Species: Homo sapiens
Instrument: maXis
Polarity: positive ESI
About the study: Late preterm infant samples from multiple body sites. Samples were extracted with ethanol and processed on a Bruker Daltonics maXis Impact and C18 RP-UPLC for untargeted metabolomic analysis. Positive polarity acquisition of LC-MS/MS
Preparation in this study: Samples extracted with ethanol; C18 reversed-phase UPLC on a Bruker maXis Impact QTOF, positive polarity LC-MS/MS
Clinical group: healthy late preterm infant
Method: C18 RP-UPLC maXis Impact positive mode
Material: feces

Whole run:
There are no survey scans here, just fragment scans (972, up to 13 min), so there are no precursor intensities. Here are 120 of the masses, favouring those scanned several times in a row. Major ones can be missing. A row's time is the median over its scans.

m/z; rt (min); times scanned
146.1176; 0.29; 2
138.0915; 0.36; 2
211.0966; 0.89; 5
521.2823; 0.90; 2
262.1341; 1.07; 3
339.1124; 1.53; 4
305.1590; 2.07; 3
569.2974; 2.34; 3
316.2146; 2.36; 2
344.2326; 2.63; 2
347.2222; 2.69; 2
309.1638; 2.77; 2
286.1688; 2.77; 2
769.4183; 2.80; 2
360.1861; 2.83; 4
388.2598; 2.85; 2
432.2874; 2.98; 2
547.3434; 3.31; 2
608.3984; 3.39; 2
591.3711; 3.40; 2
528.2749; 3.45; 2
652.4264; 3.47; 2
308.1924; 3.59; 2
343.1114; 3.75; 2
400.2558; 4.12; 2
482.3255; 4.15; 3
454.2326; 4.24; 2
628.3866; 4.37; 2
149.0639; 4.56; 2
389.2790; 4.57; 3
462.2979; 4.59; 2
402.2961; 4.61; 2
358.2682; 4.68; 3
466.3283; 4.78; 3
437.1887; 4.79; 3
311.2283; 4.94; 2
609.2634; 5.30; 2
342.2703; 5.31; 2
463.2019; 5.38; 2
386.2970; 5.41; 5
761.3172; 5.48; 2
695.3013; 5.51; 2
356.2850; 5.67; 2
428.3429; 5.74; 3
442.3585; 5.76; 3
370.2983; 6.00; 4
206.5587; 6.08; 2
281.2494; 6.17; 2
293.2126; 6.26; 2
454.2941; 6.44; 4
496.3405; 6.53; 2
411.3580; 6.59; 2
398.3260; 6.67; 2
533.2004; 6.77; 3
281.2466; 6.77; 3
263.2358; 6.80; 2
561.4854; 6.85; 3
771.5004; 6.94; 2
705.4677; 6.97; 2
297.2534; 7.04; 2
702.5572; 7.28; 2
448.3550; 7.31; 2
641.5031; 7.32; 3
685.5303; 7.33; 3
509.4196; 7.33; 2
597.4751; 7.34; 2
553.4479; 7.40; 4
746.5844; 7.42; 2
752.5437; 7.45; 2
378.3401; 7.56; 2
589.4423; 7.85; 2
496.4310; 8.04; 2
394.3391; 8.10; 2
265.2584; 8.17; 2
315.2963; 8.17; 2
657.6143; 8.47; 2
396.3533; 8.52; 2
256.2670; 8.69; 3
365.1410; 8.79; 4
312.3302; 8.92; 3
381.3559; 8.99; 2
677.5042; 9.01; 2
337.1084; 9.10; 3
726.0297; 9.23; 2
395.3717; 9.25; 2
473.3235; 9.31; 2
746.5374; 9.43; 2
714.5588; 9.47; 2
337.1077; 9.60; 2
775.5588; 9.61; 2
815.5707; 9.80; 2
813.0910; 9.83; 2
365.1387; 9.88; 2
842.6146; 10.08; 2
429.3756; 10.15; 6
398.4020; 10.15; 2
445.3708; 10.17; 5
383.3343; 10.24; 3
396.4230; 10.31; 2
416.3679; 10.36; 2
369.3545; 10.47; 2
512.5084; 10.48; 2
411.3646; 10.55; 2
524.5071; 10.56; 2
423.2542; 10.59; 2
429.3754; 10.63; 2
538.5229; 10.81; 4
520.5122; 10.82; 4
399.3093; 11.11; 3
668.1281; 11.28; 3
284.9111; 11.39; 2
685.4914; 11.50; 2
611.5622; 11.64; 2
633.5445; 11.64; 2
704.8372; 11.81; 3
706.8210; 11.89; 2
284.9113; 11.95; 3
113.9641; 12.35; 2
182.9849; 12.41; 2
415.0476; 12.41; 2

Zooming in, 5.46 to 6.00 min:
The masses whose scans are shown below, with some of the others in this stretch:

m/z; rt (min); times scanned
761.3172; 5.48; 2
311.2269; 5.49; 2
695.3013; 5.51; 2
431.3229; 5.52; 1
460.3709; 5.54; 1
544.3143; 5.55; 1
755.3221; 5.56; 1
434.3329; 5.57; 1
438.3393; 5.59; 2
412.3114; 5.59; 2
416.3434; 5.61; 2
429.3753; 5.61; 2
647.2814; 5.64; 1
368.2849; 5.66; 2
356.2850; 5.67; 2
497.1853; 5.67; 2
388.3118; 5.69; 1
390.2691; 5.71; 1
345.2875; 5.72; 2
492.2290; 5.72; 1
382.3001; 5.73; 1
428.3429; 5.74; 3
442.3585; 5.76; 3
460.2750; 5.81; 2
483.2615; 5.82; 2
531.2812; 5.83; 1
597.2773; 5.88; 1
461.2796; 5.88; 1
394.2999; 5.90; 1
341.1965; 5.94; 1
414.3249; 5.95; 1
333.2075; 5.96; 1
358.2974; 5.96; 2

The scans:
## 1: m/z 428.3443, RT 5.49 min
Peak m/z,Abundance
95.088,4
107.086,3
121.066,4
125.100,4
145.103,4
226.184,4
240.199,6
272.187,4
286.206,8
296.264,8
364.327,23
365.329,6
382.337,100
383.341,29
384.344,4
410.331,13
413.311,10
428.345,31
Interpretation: Neutral losses: H2O to 410.331, CH2O2 to 382.337, CH2O2 + H2O to 364.327. Candidate ion formulas, none certain: C23H46N3O4+ 0.17. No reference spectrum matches.

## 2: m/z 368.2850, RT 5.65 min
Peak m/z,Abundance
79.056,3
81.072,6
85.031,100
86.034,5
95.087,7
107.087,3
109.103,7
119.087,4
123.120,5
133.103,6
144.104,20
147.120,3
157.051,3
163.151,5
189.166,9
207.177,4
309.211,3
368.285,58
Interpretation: Composition C21H38NO4+; not identified further. Class: Fatty Acyls. A better scan would help confirm this.
Peaks:
81.072: C6H9+
85.031: C4H5O2+
95.087: C7H11+
109.103: C8H13+
119.087: C9H11+
133.103: C10H13+
144.104: C7H14NO2+
189.166: C14H21+
368.285: C21H38NO4+ (precursor)

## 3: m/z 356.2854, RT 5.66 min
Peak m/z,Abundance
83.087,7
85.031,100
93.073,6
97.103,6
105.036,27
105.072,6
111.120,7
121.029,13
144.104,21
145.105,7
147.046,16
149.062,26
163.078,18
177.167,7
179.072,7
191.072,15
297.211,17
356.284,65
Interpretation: Neutral losses: C3H9N to 297.211. Fragments with one fitting formula: 97.103 C7H13+, 83.087 C6H11+. No formula scored well. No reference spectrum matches.

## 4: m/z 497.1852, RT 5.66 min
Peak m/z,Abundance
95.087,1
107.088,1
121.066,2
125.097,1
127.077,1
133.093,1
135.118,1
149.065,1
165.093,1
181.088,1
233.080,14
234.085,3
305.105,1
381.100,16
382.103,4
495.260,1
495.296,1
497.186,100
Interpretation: Likely formula C25H30O9 ([M+Na]+, ion C25H30NaO9+). Class: Benzene and substituted derivatives. A better scan would help confirm this.
Peaks:
95.087: C7H11+
107.088: C8H11+
121.066: C8H9O+
125.097: C8H13O+
127.077: C7H11O2+
135.118: C10H15+
165.093: C10H13O2+
181.088: C10H13O3+
381.100: C19H18NaO7+
497.186: C25H30NaO9+ (precursor)

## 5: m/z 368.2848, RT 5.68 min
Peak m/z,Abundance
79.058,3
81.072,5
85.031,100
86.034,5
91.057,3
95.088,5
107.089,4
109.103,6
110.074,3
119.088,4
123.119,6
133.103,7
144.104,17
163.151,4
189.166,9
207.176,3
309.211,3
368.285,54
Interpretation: Best ion formula, uncertain: C21H38NO4+. Class: Fatty Acyls. A better scan would help confirm this.
Peaks:
81.072: C6H9+
85.031: C4H5O2+
109.103: C8H13+
123.119: C9H15+
133.103: C10H13+
144.104: C7H14NO2+
189.166: C14H21+
368.285: C21H38NO4+ (precursor)

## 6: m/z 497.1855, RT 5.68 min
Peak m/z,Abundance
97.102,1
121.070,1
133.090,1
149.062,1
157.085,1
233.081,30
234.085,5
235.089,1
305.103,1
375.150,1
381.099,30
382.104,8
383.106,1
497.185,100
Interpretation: Likely formula C25H30O9 ([M+Na]+, ion C25H30NaO9+).
Peaks:
381.099: C19H18NaO7+
497.185: C25H30NaO9+ (precursor)

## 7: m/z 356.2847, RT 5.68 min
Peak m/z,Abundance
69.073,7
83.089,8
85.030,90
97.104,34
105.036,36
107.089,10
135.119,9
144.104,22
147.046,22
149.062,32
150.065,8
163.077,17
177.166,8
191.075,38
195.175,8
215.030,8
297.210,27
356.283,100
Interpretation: Composition C20H38NO4+; not identified further. Class: Fatty Acyls.
Peaks:
85.030: C4H5O2+
97.104: C7H13+
135.119: C10H15+
144.104: C7H14NO2+
147.046: C9H7O2+
149.062: C9H9O2+
163.077: C10H11O2+
177.166: C13H21+
195.175: C13H23O+
297.210: C17H29O4+ loss of C3H9N
356.283: C20H38NO4+ (precursor)

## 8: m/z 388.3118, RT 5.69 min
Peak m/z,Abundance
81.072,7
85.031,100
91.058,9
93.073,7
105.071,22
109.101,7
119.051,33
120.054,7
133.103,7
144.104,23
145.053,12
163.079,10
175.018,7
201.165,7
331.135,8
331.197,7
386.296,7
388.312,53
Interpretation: Fragments with one fitting formula: 144.104 C7H14NO2+, 85.031 C4H5O2+. No formula scored well. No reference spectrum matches.

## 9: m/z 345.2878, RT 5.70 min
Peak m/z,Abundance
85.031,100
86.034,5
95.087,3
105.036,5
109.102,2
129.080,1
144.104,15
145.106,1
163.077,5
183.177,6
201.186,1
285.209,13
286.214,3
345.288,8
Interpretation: Fragments with one fitting formula: 85.031 C4H5O2+. Candidate ion formulas, none certain: C17H37N4O3+ 0.25. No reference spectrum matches.

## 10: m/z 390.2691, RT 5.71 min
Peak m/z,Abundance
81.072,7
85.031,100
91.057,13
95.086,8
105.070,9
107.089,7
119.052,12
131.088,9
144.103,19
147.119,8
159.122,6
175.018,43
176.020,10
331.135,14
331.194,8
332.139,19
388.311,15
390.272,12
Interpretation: Best ion formula, uncertain: C23H36NO4+. A better scan would help confirm this. Some main peaks are unassigned, so the spectrum may be mixed.

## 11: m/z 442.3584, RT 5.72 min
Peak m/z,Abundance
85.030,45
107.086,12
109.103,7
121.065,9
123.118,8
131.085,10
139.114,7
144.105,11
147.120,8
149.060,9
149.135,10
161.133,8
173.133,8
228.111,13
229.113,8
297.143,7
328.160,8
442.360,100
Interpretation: Composition C25H48NO5+; not identified further. A better scan would help confirm this.
Peaks:
85.030: C4H5O2+
107.086: C8H11+
109.103: C8H13+
121.065: C8H9O+
123.118: C9H15+
131.085: C10H11+
139.114: C9H15O+
149.060: C9H9O2+
149.135: C11H17+
161.133: C12H17+
173.133: C13H17+

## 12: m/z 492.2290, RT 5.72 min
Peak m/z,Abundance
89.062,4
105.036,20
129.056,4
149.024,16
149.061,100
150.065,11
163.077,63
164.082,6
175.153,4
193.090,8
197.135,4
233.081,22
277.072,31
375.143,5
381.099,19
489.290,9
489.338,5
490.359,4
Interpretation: Comes out with scan 4, and the two masses fit one molecule, C25H30O9, as [M+Na]+ there and [M+NH4]+ here. So this ion is probably C25H34NO9+.
Peaks:
89.062: C4H9O2+
105.036: C7H5O+
149.024: C8H5O3+
149.061: C9H9O2+
163.077: C10H11O2+
197.135: C15H17+
233.081: C13H13O4+
277.072: C14H13O6+
375.143: C20H23O7+

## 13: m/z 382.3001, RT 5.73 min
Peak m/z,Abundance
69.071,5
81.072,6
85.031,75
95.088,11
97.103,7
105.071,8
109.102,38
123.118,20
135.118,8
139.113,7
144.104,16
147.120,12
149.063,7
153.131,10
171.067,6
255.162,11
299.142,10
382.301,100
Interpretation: Best ion formula, uncertain: C22H40NO4+.
Peaks:
69.071: C5H9+
81.072: C6H9+
85.031: C4H5O2+
95.088: C7H11+
97.103: C7H13+
105.071: C8H9+
109.102: C8H13+
123.118: C9H15+
135.118: C10H15+
139.113: C9H15O+
144.104: C7H14NO2+
171.067: C8H11O4+
255.162: C14H23O4+
382.301: C22H40NO4+ (precursor)

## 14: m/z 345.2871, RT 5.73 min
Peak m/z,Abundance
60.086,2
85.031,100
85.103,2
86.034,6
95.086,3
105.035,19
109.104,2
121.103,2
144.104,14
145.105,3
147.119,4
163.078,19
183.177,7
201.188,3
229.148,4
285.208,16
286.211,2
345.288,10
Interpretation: Fragments with one fitting formula: 85.031 C4H5O2+. Candidate ion formulas, none certain: C17H37N4O3+ 0.13. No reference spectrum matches.

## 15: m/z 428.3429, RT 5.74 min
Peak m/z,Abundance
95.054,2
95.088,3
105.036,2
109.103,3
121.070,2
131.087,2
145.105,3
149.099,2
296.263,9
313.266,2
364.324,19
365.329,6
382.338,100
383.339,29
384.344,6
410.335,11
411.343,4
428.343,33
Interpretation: Best ion formula, uncertain: C24H46NO5+.
Candidates for C24H45NO5 [M+H]+, with the chance of each:
0.10 CCC(C)C(NC(=O)CCCCCCCCCCCCCCCCC(=O)O)C(=O)O (in silico)
0.04 CC(C)CC(NC(=O)CCCCCCCCCCCCCCCCC(=O)O)C(=O)O (in silico)
0.86 not listed
Peaks:
296.263: C18H34NO2+
364.324: C23H42NO2+ loss of CH2O2 + H2O
382.338: C23H44NO3+ loss of CH2O2
428.343: C24H46NO5+ (precursor)

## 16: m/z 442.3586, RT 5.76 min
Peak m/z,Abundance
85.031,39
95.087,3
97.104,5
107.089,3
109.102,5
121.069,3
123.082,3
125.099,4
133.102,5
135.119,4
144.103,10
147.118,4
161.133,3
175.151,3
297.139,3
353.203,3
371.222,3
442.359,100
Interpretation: Likely formula C25H47NO5 ([M+H]+, ion C25H48NO5+). A better scan would help confirm this.
Peaks:
85.031: C4H5O2+
95.087: C7H11+
97.104: C7H13+
109.102: C8H13+
123.082: C8H11O+
133.102: C10H13+
135.119: C10H15+
144.103: C7H14NO2+
147.118: C11H15+
161.133: C12H17+
175.151: C13H19+
442.359: C25H48NO5+ (precursor)

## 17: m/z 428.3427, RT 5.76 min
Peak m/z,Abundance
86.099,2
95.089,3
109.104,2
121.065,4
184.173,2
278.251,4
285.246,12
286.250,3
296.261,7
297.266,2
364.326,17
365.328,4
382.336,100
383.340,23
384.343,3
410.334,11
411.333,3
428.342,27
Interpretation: Best ion formula, uncertain: C24H46NO5+.
Candidates for C24H45NO5 [M+H]+, with the chance of each:
0.10 CCC(C)C(NC(=O)CCCCCCCCCCCCCCCCC(=O)O)C(=O)O (in silico)
0.04 CC(C)CC(NC(=O)CCCCCCCCCCCCCCCCC(=O)O)C(=O)O (in silico)
0.86 not listed
Peaks:
285.246: C17H33O3+
296.261: C18H34NO2+
364.326: C23H42NO2+ loss of CH2O2 + H2O
382.336: C23H44NO3+ loss of CH2O2
428.342: C24H46NO5+ (precursor)

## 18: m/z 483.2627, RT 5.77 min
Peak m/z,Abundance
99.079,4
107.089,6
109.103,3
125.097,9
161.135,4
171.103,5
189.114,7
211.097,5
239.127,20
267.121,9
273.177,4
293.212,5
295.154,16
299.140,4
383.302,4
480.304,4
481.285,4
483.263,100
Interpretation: Likely formula C23H40O9 ([M+Na]+, ion C23H40NaO9+). A better scan would help confirm this.
Peaks:
99.079: C6H11O+
109.103: C8H13+
125.097: C8H13O+
171.103: C9H15O3+
189.114: C9H17O4+
483.263: C23H40NaO9+ (precursor)

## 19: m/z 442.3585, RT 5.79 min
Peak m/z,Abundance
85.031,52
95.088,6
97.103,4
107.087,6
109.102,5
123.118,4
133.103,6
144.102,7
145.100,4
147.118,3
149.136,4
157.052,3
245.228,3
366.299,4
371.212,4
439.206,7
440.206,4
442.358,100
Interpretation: Best ion formula, uncertain: C25H48NO5+. A better scan would help confirm this.
Peaks:
85.031: C4H5O2+
97.103: C7H13+
107.087: C8H11+
109.102: C8H13+
123.118: C9H15+
133.103: C10H13+
144.102: C7H14NO2+
145.100: C11H13+
147.118: C11H15+
366.299: C22H40NO3+ loss of C3H8O2
442.358: C25H48NO5+ (precursor)

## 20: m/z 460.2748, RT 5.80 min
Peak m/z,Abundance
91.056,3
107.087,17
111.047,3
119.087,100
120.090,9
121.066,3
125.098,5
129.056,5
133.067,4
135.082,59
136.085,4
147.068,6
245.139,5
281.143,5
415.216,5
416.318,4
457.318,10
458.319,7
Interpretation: Best ion formula, uncertain: C26H38NO6+. A better scan would help confirm this.
Peaks:
107.087: C8H11+
119.087: C9H11+
125.098: C8H13O+
129.056: C6H9O3+
135.082: C9H11O+
245.139: C12H21O5+
415.216: C24H31O6+ loss of C2H7N

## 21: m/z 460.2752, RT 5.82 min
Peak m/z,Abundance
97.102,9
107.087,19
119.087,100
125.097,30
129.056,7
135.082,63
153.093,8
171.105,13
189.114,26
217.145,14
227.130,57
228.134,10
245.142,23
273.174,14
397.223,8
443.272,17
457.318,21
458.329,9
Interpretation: Best ion formula, uncertain: C26H38NO6+.
Peaks:
97.102: C7H13+
107.087: C8H11+
119.087: C9H11+
125.097: C8H13O+
129.056: C6H9O3+
135.082: C9H11O+
153.093: C9H13O2+
189.114: C9H17O4+
217.145: C11H21O4+
227.130: C12H19O4+

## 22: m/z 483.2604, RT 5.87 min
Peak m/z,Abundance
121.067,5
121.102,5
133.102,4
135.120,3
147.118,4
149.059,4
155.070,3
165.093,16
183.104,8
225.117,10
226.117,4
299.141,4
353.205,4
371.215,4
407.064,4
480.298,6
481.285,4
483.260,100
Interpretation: Likely formula C23H40O9 ([M+Na]+, ion C23H40NaO9+). A better scan would help confirm this.
Peaks:
121.067: C8H9O+
121.102: C9H13+
133.102: C10H13+
147.118: C11H15+
165.093: C10H13O2+
183.104: C10H15O3+
483.260: C23H40NaO9+ (precursor)

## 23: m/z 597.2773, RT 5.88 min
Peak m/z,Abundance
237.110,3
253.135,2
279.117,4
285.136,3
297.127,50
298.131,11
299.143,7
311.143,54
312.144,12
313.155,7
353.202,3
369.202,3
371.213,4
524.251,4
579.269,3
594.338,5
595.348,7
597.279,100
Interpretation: Likely formula C34H36N4O6 ([M+H]+, ion C34H37N4O6+). Class: Tetrapyrroles and derivatives.
Candidates for C34H36N4O6 [M+H]+, with the chance of each:
0.05 C=CC1=C(C)C(C=c2[nH]c(=Cc3[nH]c(C=C4NC(=O)C(C)=C4C=C)c(C)c3CCC(=O)O)c(CCC(=O)OC)c2C)=NC1=O (in silico)
0.05 C=CC1=C(C)C(C=c2[nH]c(=Cc3[nH]c(C=C4NC(=O)C(C)=C4C=C)c(C)c3CCC(=O)OC)c(CCC(=O)O)c2C)=NC1=O (in silico)
0.90 not listed
Peaks:
237.110: C8H17N2O6+
253.135: C16H17N2O+
579.269: C34H35N4O5+ loss of H2O
597.279: C34H37N4O6+ (precursor)

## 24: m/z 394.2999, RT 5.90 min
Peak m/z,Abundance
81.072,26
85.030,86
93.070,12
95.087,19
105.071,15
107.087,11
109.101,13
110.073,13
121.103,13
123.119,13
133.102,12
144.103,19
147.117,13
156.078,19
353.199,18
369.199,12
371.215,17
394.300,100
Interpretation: Fragments with one fitting formula: 123.119 C9H15+, 121.103 C9H13+, 95.087 C7H11+, 85.030 C4H5O2+, 81.072 C6H9+. Candidate ion formulas, none certain: C23H40NO4+ 0.22. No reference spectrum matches.

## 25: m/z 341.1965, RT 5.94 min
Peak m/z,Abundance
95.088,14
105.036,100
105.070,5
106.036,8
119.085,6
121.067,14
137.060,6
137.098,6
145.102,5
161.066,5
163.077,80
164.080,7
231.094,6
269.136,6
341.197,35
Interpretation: Best ion formula, uncertain: C18H29O6+. This spectrum alone may not be enough to confirm it.
Peaks:
105.036: C7H5O+
105.070: C8H9+
119.085: C9H11+
121.067: C8H9O+
137.060: C8H9O2+
137.098: C9H13O+
145.102: C11H13+
163.077: C10H11O2+
341.197: C18H29O6+ (precursor)

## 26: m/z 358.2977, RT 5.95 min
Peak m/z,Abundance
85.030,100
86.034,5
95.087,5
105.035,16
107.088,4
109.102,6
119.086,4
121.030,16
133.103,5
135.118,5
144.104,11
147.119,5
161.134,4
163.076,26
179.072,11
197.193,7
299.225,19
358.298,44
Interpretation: Fragments are those of a acylcarnitine. Mass fits CAR 13:0, C20H39NO4, as [M+H]+.
Peaks:
85.030: C4H5O2+
95.087: C7H11+
105.035: C7H5O+
107.088: C8H11+
109.102: C8H13+
119.086: C9H11+
121.030: C7H5O2+
133.103: C10H13+
135.118: C10H15+
144.104: C7H14NO2+
147.119: C11H15+
163.076: C10H11O2+
197.193: C13H25O+
299.225: C17H31O4+ loss of C3H9N
358.298: C20H40NO4+ (precursor)

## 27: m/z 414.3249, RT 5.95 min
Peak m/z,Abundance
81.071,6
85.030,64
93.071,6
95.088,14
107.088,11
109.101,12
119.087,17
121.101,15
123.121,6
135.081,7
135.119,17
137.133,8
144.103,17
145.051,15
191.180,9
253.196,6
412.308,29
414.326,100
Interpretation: Likely the lipid CAR 16:1;O (C23H43NO5, [M+H]+).
Peaks:
81.071: C6H9+
85.030: C4H5O2+
93.071: C7H9+
109.101: C8H13+
119.087: C9H11+
121.101: C9H13+
135.081: C9H11O+
135.119: C10H15+
137.133: C10H17+
144.103: C7H14NO2+
145.051: C6H9O4+
191.180: C14H23+
414.326: C23H44NO5+ (precursor)

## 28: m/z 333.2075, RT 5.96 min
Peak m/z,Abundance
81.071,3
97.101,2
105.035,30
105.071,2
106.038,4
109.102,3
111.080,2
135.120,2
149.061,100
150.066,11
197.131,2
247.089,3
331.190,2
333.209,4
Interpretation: Best ion formula, uncertain: C18H30NaO4+. Another ion of the same compound would help confirm this.
Peaks:
105.035: C7H5O+
149.061: C9H9O2+
333.209: C18H30NaO4+ (precursor)

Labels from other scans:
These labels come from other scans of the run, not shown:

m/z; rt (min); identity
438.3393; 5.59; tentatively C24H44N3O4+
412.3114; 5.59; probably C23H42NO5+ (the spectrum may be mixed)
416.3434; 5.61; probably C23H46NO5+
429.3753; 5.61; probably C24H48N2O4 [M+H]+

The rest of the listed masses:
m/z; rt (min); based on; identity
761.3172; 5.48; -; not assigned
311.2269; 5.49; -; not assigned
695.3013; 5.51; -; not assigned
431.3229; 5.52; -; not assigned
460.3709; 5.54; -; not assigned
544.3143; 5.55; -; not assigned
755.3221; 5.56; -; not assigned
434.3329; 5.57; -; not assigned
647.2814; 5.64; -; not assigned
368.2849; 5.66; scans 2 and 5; probably C21H38NO4+
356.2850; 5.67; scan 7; C20H38NO4+
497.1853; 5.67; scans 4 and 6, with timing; probably [M+Na]+ of the molecule that gives 492.2290 (C25H30O9)
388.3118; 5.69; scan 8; not assigned
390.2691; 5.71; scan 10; tentatively C23H36NO4+ (the spectrum may be mixed)
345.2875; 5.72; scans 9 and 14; not assigned
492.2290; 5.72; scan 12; probably C25H30O9 [M+NH4]+
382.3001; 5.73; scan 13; tentatively C22H40NO4+
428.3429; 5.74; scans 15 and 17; tentatively C24H46NO5+
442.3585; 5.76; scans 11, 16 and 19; probably C25H47NO5 [M+H]+
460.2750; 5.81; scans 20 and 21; tentatively C26H38NO6+
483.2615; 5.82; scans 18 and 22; probably C23H40O9 [M+Na]+
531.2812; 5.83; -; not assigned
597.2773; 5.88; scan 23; probably C34H36N4O6 [M+H]+
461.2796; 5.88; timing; probably [M+H]+ of the molecule that gives 483.2615 (C23H40O9)
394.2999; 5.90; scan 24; not assigned
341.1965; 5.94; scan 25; tentatively C18H29O6+
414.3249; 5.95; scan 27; likely CAR 16:1;O, C23H43NO5 [M+H]+
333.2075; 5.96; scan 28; tentatively C18H30NaO4+
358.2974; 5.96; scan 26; CAR 13:0, C20H39NO4 [M+H]+

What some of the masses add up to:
- At 5.72 min, 2 masses probably come from one molecule, C25H30O9: 492.2290 [M+NH4]+ and 497.1853 [M+Na]+.
- At 5.82 min, 2 masses probably come from one molecule, C23H40O9: 483.2615 [M+Na]+ and 461.2796 [M+H]+.